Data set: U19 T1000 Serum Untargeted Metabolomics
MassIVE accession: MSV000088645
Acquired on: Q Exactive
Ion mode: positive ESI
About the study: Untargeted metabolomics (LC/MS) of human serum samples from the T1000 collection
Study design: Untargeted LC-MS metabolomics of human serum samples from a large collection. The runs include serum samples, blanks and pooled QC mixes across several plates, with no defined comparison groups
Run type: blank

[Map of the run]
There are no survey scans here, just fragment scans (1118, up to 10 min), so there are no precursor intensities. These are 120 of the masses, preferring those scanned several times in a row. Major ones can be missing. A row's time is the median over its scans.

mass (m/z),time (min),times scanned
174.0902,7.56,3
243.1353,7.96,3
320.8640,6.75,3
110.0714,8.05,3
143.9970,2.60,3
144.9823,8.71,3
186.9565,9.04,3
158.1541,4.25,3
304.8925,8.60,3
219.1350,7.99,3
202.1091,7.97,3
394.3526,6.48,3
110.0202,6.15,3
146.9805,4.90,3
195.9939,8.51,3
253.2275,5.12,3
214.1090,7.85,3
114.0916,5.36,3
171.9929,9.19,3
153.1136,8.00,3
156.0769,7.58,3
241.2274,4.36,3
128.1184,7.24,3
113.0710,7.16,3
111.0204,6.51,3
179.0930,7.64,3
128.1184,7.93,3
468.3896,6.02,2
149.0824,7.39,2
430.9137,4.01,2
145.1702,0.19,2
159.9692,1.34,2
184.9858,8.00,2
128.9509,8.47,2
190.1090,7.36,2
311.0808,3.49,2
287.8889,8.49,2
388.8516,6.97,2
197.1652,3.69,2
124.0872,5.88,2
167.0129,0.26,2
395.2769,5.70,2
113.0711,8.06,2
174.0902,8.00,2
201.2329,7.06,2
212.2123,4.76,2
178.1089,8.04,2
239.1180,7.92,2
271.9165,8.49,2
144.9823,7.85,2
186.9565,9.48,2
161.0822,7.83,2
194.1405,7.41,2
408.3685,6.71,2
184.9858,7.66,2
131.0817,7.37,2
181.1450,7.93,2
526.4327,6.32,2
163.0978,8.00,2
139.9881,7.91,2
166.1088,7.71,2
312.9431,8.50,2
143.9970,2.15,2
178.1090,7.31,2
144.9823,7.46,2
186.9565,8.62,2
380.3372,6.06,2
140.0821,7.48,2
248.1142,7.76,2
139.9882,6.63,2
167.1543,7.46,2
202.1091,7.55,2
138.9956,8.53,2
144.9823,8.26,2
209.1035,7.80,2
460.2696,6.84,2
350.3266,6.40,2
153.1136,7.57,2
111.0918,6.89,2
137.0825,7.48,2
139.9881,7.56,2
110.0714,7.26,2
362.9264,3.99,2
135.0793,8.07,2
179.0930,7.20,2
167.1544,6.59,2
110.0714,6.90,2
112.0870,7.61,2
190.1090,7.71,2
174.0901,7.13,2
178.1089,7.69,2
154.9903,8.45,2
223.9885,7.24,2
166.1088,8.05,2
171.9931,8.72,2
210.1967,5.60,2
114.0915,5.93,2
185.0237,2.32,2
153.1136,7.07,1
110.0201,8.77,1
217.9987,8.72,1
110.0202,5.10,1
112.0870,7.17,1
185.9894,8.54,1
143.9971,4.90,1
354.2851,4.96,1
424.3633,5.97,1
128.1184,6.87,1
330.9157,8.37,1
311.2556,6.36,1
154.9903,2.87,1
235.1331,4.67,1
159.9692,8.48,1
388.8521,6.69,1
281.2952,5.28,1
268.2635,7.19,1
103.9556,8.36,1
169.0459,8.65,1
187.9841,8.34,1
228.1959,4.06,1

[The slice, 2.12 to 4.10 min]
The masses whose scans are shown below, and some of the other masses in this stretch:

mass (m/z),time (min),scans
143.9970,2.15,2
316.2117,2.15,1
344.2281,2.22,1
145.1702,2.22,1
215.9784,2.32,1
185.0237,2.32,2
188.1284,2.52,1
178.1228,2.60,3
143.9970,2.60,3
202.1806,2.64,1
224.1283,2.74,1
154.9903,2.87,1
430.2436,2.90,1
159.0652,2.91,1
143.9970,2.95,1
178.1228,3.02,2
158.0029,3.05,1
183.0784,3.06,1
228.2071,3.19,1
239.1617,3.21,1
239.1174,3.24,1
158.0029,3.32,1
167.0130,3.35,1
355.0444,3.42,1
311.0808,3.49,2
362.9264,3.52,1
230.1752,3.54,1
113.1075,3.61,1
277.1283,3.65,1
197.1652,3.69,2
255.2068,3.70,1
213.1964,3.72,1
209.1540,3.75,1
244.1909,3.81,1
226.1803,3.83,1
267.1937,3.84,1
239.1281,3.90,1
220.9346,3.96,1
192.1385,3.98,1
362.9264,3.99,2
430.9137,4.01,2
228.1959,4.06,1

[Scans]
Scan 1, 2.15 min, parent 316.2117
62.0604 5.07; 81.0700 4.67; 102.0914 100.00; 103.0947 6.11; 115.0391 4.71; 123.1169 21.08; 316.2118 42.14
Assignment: Ion C16H30NO5+, likely [M+H]+ of C16H29NO5; structure open. Confidence 0.92. Likely class: Fatty Acyls.
Annotated peaks:
316.2118 = C16H30NO5+ precursor
123.1169 = C9H15+ (loss of C7H15NO5)
115.0391 = C5H7O3+
102.0914 = C5H12NO+
81.0700 = C6H9+
62.0604 = C2H8NO+
Possible structures for C16H29NO5 [M+H]+ (probability):
COC(=O)CCC(=O)OCCN1C(C)(C)CC(O)CC1(C)C (11%)
CC1(C)CC(OC(=O)CCCC(=O)O)CC(C)(C)N1CCO (in silico) (3%)
COC(=O)CCC(=O)OC1CC(C)(C)N(CCO)C(C)(C)C1 (in silico) (3%)
other (83%)

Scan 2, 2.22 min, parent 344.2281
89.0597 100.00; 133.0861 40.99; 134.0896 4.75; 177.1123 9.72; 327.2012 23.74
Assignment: heptaethylene glycol, OCCOCCOCCOCCOCCOCCOCCO; C14H30O8, [M+NH4]+. No standard was run. Confidence 0.95. Likely class: Organooxygen compounds.
Annotated peaks:
327.2012 = C14H31O8+ (loss of NH3)
177.1123 = C8H17O4+ (piece *CCOCCOCCOCCO)
133.0861 = C6H13O3+ (piece *CCOCCOCCO)
89.0597 = C4H9O2+ (piece *CCOCCO)
Possible structures for C14H30O8 [M+NH4]+ (probability):
heptaethylene glycol, OCCOCCOCCOCCOCCOCCOCCO (95%)
other (5%)

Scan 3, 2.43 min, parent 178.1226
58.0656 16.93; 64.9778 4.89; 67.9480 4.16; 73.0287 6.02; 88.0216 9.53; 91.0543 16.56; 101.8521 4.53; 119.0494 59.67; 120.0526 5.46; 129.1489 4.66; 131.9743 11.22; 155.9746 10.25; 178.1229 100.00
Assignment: The ion is C11H16NO+. Confidence 1.00.
Annotated peaks:
178.1229 = C11H16NO+ precursor
119.0494 = C8H7O+ (loss of C3H9N)
91.0543 = C7H7+ (loss of C4H9NO)
58.0656 = C3H8N+ (loss of C8H8O)
Possible structures for C11H16NO [M]+ (probability):
trimethyl(phenacyl)azanium, C[N+](C)(C)CC(=O)c1ccccc1 (23%)
(3-formylphenyl)methyl-trimethylazanium, C[N+](C)(C)Cc1cccc(C=O)c1 (18%)
(2-formylphenyl)methyl-trimethylazanium, C[N+](C)(C)Cc1ccccc1C=O (17%)
(4-formylphenyl)methyl-trimethylazanium, C[N+](C)(C)Cc1ccc(C=O)cc1 (4%)
other (38%)

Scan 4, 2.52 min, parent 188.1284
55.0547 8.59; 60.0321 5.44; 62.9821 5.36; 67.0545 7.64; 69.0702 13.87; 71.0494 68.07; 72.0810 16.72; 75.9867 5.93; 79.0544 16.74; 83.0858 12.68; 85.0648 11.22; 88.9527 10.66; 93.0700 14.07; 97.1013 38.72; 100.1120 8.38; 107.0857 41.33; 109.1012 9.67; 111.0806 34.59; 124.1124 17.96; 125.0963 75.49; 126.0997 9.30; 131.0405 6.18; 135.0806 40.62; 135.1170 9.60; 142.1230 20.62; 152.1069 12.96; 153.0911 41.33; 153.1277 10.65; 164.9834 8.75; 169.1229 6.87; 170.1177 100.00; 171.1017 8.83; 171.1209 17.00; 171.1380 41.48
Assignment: The ion is C9H18NO3+. Confidence 0.96.
Annotated peaks:
171.1017 = C9H15O3+ (loss of NH3)
170.1177 = C9H16NO2+ (loss of H2O)
153.0911 = C9H13O2+ (loss of H2O + NH3)
152.1069 = C9H14NO+ (loss of 2 H2O)
142.1230 = C8H16NO+ (loss of CH2O2)
135.0806 = C9H11O+ (loss of 2 H2O + NH3)
125.0963 = C8H13O+ (loss of CH5NO2)
124.1124 = C8H14N+ (loss of CH2O2 + H2O)
111.0806 = C7H11O+ (loss of C2H7NO2)
109.1012 = C8H13+ (loss of CH5NO3)
107.0857 = C8H11+
100.1120 = C6H14N+ (loss of C3H4O3)
97.1013 = C7H13+ (loss of C2H5NO3)
93.0700 = C7H9+
85.0648 = C5H9O+ (loss of C4H9NO2)
83.0858 = C6H11+ (loss of C3H7NO3)
79.0544 = C6H7+
72.0810 = C4H10N+ (loss of C5H8O3)
71.0494 = C4H7O+ (loss of C5H11NO2)
69.0702 = C5H9+ (loss of C4H9NO3)
67.0545 = C5H7+ (loss of C4H11NO3)
55.0547 = C4H7+ (loss of C5H11NO3)
Possible structures for C9H17NO3 [M+H]+ (probability):
9-amino-9-oxononanoic acid, NC(=O)CCCCCCCC(=O)O (6%)
8-amino-7-oxononanoic acid, CC(N)C(=O)CCCCCC(=O)O (4%)
other (90%)

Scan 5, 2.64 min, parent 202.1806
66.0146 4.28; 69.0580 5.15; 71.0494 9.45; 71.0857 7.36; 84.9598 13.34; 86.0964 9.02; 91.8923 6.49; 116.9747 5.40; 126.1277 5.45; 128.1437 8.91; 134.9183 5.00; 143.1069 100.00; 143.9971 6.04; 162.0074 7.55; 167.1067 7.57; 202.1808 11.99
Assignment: The ion is C11H24NO2+. Confidence 0.97.
Annotated peaks:
202.1808 = C11H24NO2+ precursor
143.1069 = C8H15O2+ (loss of C3H9N)
128.1437 = C8H18N+ (loss of C3H6O2)
126.1277 = C8H16N+ (loss of C3H8O2)
86.0964 = C5H12N+ (loss of C6H12O2)
71.0857 = C5H11+ (loss of C6H13NO2)
71.0494 = C4H7O+ (loss of C7H17NO)

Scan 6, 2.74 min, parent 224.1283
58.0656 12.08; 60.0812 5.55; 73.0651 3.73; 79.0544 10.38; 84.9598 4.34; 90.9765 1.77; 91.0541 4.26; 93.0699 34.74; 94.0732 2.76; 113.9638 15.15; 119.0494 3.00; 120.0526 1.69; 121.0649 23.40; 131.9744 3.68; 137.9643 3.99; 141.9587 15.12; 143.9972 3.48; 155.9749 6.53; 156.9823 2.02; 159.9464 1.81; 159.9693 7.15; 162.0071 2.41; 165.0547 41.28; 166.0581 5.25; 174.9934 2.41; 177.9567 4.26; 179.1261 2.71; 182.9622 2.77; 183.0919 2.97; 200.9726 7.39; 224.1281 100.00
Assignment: The ion is C12H18NO3+. Confidence 1.00.
Annotated peaks:
224.1281 = C12H18NO3+ precursor
165.0547 = C9H9O3+ (loss of C3H9N)
121.0649 = C8H9O+ (loss of C4H9NO2)
119.0494 = C8H7O+ (loss of C4H11NO2)
93.0699 = C7H9+ (loss of C5H9NO3)
91.0541 = C7H7+ (loss of C5H11NO3)
79.0544 = C6H7+ (loss of C6H11NO3)
73.0651 = C4H9O+ (loss of C8H9NO2)
60.0812 = C3H10N+ (loss of C9H8O3)
58.0656 = C3H8N+ (loss of C9H10O3)

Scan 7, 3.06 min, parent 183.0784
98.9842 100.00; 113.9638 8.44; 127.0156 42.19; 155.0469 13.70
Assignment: Triethyl phosphate, CCOP(=O)(OCC)OCC; C6H15O4P, [M+H]+. No standard was run. Confidence 0.98. Likely class: Organic phosphoric acids and derivatives.
Annotated peaks:
155.0469 = C4H12O4P+ (loss of C2H4)
127.0156 = C2H8O4P+ (loss of C4H8)
98.9842 = H4O4P+ (loss of C6H12)
Possible structures for C6H15O4P [M+H]+ (probability):
Triethyl phosphate, CCOP(=O)(OCC)OCC (98%)
other (2%)

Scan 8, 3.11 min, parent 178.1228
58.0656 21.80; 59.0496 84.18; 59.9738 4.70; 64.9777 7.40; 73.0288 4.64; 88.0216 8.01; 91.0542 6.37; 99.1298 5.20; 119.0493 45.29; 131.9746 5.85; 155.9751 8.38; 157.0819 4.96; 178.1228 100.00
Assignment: The ion is C11H16NO+. Confidence 1.00.
Annotated peaks:
178.1228 = C11H16NO+ precursor
119.0493 = C8H7O+ (loss of C3H9N)
91.0542 = C7H7+ (loss of C4H9NO)
59.0496 = C3H7O+ (loss of C8H9N)
58.0656 = C3H8N+ (loss of C8H8O)
Possible structures for C11H16NO [M]+ (probability):
(2-formylphenyl)methyl-trimethylazanium, C[N+](C)(C)Cc1ccccc1C=O (13%)
trimethyl(phenacyl)azanium, C[N+](C)(C)CC(=O)c1ccccc1 (9%)
[(E)-2-(4-hydroxyphenyl)ethenyl]-trimethylazanium, C[N+](C)(C)C=Cc1ccc(O)cc1 (3%)
other (75%)

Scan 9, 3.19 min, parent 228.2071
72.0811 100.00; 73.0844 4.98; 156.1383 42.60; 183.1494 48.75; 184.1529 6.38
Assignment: The ion is C12H26N3O+. Confidence 0.92.
Annotated peaks:
183.1494 = C10H19N2O+ (loss of C2H7N)
156.1383 = C9H18NO+ (loss of C3H8N2)
72.0811 = C4H10N+ (loss of C8H16N2O)

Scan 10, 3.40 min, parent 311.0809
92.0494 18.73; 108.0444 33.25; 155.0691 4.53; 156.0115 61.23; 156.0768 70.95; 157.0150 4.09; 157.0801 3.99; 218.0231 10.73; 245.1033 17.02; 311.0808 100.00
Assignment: Sulfadimethoxine, C12H14N4O4S, [M+H]+, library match (level 2). SMILES COc1cc(NS(=O)(=O)c2ccc(N)cc2)nc(OC)n1 Alternative with the same formula: Sulfadoxine (COc1ncnc(NS(=O)(=O)c2ccc(N)cc2)c1OC). Belongs to Benzene and substituted derivatives.
Annotated peaks:
311.0808 = C12H15N4O4S+ precursor
245.1033 = C12H13N4O2+ (loss of H2O2S)
218.0231 = C6H8N3O4S+ (loss of C6H7N)
156.0768 = C6H10N3O2+ (loss of C6H5NO2S)
156.0115 = C6H6NO2S+ (loss of C6H9N3O2)
108.0444 = C6H6NO+
92.0494 = C6H6N+

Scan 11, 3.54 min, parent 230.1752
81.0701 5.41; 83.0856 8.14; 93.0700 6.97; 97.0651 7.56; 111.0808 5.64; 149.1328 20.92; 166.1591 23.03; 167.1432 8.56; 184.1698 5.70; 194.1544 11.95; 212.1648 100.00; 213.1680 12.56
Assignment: Ion C12H24NO3+, likely [M+H]+ of C12H23NO3; structure open. Confidence 0.96. Likely class: Fatty Acyls.
Annotated peaks:
212.1648 = C12H22NO2+ (loss of H2O)
194.1544 = C12H20NO+ (loss of 2 H2O)
184.1698 = C11H22NO+ (loss of CH2O2)
167.1432 = C11H19O+ (loss of CH5NO2)
166.1591 = C11H20N+ (loss of CH2O2 + H2O)
149.1328 = C11H17+
111.0808 = C7H11O+ (loss of C5H13NO2)
97.0651 = C6H9O+ (loss of C6H15NO2)
93.0700 = C7H9+
83.0856 = C6H11+ (loss of C6H13NO3)
81.0701 = C6H9+ (loss of C6H15NO3)
Possible structures for C12H23NO3 [M+H]+ (probability):
12-amino-12-oxododecanoic acid, NC(=O)CCCCCCCCCCC(=O)O (in silico) (21%)
other (79%)

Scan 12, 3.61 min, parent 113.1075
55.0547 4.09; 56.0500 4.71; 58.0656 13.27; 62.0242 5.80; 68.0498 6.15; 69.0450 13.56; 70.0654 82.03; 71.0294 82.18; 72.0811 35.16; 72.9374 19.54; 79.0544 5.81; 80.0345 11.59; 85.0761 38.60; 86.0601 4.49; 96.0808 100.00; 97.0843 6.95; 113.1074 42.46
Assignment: The ion is C6H13N2+. Confidence 1.00.
Annotated peaks:
113.1074 = C6H13N2+ precursor
96.0808 = C6H10N+ (loss of NH3)
85.0761 = C4H9N2+ (loss of C2H4)
72.0811 = C4H10N+ (loss of C2H3N)
70.0654 = C4H8N+ (loss of C2H5N)
69.0450 = C3H5N2+ (loss of C3H8)
68.0498 = C4H6N+ (loss of C2H7N)
58.0656 = C3H8N+ (loss of C3H5N)
56.0500 = C3H6N+ (loss of C3H7N)
55.0547 = C4H7+ (loss of C2H6N2)

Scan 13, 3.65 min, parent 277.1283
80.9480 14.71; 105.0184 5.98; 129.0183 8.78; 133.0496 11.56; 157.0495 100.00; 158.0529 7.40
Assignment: Level 2: Triethyl citrate | C12H20O7 | [M+H]+ | CCOC(=O)CC(O)(CC(=O)OCC)C(=O)OCC.
Annotated peaks:
157.0495 = C7H9O4+ (loss of C5H12O3)
133.0496 = C5H9O4+ (loss of C7H12O3)
129.0183 = C5H5O4+ (loss of C7H16O3)
105.0184 = C3H5O4+ (loss of C9H16O3)

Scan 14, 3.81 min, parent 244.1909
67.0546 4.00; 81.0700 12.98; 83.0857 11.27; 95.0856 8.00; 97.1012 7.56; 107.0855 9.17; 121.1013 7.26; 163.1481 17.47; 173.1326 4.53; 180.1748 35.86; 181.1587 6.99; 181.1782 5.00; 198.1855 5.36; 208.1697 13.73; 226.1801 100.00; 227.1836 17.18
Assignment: Ion C13H26NO3+, likely [M+H]+ of C13H25NO3; structure open. Confidence 0.98. Likely class: Fatty Acyls.
Annotated peaks:
226.1801 = C13H24NO2+ (loss of H2O)
208.1697 = C13H22NO+ (loss of 2 H2O)
198.1855 = C12H24NO+ (loss of CH2O2)
181.1587 = C12H21O+ (loss of CH5NO2)
180.1748 = C12H22N+ (loss of CH2O2 + H2O)
173.1326 = C13H17+
163.1481 = C12H19+
121.1013 = C9H13+
107.0855 = C8H11+
97.1012 = C7H13+ (loss of C6H13NO3)
95.0856 = C7H11+ (loss of C6H15NO3)
83.0857 = C6H11+ (loss of C7H15NO3)
81.0700 = C6H9+ (loss of C7H17NO3)
67.0546 = C5H7+ (loss of C8H19NO3)
Possible structures for C13H25NO3 [M+H]+ (probability):
13-amino-13-oxotridecanoic acid, NC(=O)CCCCCCCCCCCC(=O)O (in silico) (21%)
other (79%)

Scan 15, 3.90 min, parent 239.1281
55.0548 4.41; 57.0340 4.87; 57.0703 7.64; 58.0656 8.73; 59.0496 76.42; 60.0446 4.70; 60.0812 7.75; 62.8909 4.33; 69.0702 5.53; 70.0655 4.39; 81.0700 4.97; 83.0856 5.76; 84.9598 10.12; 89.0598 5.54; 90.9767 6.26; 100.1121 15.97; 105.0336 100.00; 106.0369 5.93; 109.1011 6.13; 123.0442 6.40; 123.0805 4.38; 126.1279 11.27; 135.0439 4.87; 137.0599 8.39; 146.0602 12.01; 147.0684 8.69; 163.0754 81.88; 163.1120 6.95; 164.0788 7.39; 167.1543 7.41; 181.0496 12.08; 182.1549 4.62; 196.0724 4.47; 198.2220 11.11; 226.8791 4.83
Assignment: Ion C13H19O4+, likely [M+H]+ of C13H18O4; structure open. Confidence 0.94. Likely class: Benzene and substituted derivatives.
Annotated peaks:
181.0496 = C9H9O4+ (loss of C4H10)
163.1120 = C11H15O+ (loss of C2H4O3)
163.0754 = C10H11O2+ (loss of C3H8O2)
137.0599 = C8H9O2+ (loss of C5H10O2)
135.0439 = C8H7O2+ (loss of C5H12O2)
123.0805 = C8H11O+ (loss of C5H8O3)
123.0442 = C7H7O2+ (loss of C6H12O2)
109.1011 = C8H13+ (loss of C5H6O4)
105.0336 = C7H5O+ (loss of C6H14O3)
89.0598 = C4H9O2+ (loss of C9H10O2)
83.0856 = C6H11+ (loss of C7H8O4)
81.0700 = C6H9+ (loss of C7H10O4)
69.0702 = C5H9+ (loss of C8H10O4)
59.0496 = C3H7O+ (loss of C10H12O3)
57.0703 = C4H9+ (loss of C9H10O4)
57.0340 = C3H5O+ (loss of C10H14O3)
55.0548 = C4H7+ (loss of C9H12O4)
Possible structures for C13H18O4 [M+H]+ (probability):
1-(1-hydroxypropan-2-yloxy)propan-2-yl benzoate, CC(CO)OCC(C)OC(=O)c1ccccc1 (5%)
3-(3-hydroxypropoxy)propyl benzoate, O=C(OCCCOCCCO)c1ccccc1 (4%)
1-(2-hydroxypropoxy)propan-2-yl benzoate, CC(O)COCC(C)OC(=O)c1ccccc1 (3%)
other (88%)

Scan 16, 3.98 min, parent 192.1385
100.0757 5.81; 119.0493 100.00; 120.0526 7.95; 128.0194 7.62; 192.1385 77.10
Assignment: The ion is C12H18NO+. Confidence 1.00. Likely class: Benzene and substituted derivatives.
Annotated peaks:
192.1385 = C12H18NO+ precursor
119.0493 = C8H7O+ (loss of C4H11N)
100.0757 = C5H10NO+ (loss of C7H8)

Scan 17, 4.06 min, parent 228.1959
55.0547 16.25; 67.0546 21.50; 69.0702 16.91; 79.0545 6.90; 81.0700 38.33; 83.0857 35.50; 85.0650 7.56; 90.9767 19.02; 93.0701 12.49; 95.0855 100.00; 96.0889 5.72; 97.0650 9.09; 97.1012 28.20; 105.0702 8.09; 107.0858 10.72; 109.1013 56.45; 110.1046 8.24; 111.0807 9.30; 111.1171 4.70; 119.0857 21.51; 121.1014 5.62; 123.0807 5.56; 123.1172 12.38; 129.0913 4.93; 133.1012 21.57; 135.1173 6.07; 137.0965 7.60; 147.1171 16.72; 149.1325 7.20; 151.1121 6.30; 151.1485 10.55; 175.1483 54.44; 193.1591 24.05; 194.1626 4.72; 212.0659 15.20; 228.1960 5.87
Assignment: The ion is C13H26NO2+. Confidence 1.00. Likely class: Fatty Acyls.
Annotated peaks:
228.1960 = C13H26NO2+ precursor
193.1591 = C13H21O+ (loss of H2O + NH3)
175.1483 = C13H19+ (loss of 2 H2O + NH3)
151.1485 = C11H19+ (loss of C2H7NO2)
151.1121 = C10H15O+
149.1325 = C11H17+
147.1171 = C11H15+
135.1173 = C10H15+
133.1012 = C10H13+
129.0913 = C7H13O2+ (loss of C6H13N)
123.1172 = C9H15+ (loss of C4H11NO2)
123.0807 = C8H11O+
121.1014 = C9H13+
119.0857 = C9H11+
111.1171 = C8H15+ (loss of C5H11NO2)
111.0807 = C7H11O+ (loss of C6H15NO)
109.1013 = C8H13+ (loss of C5H13NO2)
107.0858 = C8H11+
105.0702 = C8H9+
97.1012 = C7H13+ (loss of C6H13NO2)
97.0650 = C6H9O+ (loss of C7H17NO)
95.0855 = C7H11+ (loss of C6H15NO2)
93.0701 = C7H9+
85.0650 = C5H9O+ (loss of C8H17NO)
83.0857 = C6H11+ (loss of C7H15NO2)
81.0700 = C6H9+ (loss of C7H17NO2)
79.0545 = C6H7+
69.0702 = C5H9+ (loss of C8H17NO2)
67.0546 = C5H7+ (loss of C8H19NO2)
55.0547 = C4H7+ (loss of C9H19NO2)

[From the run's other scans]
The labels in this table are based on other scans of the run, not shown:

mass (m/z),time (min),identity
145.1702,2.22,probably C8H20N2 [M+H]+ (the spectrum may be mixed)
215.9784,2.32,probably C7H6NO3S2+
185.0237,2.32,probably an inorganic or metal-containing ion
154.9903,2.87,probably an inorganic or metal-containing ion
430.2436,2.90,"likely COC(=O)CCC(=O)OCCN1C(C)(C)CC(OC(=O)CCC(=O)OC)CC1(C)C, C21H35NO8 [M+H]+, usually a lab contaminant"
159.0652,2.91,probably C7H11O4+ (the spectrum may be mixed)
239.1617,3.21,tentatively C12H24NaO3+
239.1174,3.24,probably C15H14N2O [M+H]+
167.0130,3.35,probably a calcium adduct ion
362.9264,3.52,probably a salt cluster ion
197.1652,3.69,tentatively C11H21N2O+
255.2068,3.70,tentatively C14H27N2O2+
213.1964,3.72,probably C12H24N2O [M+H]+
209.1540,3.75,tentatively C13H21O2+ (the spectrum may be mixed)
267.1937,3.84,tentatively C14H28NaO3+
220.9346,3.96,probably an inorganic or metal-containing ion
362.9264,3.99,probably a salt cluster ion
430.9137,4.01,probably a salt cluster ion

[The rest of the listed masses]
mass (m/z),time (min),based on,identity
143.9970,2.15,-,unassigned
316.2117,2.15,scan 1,probably C16H29NO5 [M+H]+
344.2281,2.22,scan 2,"heptaethylene glycol, C14H30O8 [M+NH4]+, usually a lab contaminant"
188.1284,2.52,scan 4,C9H18NO3+
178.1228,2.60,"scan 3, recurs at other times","C11H16NO+ (perhaps background, or a peak's tail)"
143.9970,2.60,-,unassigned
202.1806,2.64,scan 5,C11H24NO2+
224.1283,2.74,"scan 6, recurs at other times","C12H18NO3+ (perhaps background, or a peak's tail)"
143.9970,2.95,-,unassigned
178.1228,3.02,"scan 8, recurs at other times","C11H16NO+ (perhaps background, or a peak's tail)"
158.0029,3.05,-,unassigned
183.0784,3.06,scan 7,"Triethyl phosphate, C6H15O4P [M+H]+, usually a lab contaminant"
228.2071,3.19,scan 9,C12H26N3O+
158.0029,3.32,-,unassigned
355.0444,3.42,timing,"probably [M+2Na-H]+ of the molecule that gives 311.0808 (putatively Sulfadimethoxine or an isomer), often an added standard"
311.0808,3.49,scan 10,"putatively Sulfadimethoxine or an isomer, C12H14N4O4S [M+H]+, often an added standard"
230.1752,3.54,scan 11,probably C12H23NO3 [M+H]+
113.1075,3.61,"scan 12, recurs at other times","C6H13N2+ (perhaps background, or a peak's tail)"
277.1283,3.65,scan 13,"putatively Triethyl citrate, C12H20O7 [M+H]+, usually a lab contaminant"
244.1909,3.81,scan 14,probably C13H25NO3 [M+H]+
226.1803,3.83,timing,probably [M+H-H2O]+ of the molecule that gives 244.1909 (C13H25NO3)
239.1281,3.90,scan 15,probably C13H18O4 [M+H]+
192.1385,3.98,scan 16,C12H18NO+
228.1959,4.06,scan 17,C13H26NO2+

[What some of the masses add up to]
- At 3.49 min, 2 masses probably come from one molecule, putatively Sulfadimethoxine or an isomer (C12H14N4O4S), often an added standard: 311.0808 [M+H]+ and 355.0444 [M+2Na-H]+.
- At 3.81 min, 2 masses probably come from one molecule, C13H25NO3: 244.1909 [M+H]+ and 226.1803 [M+H-H2O]+.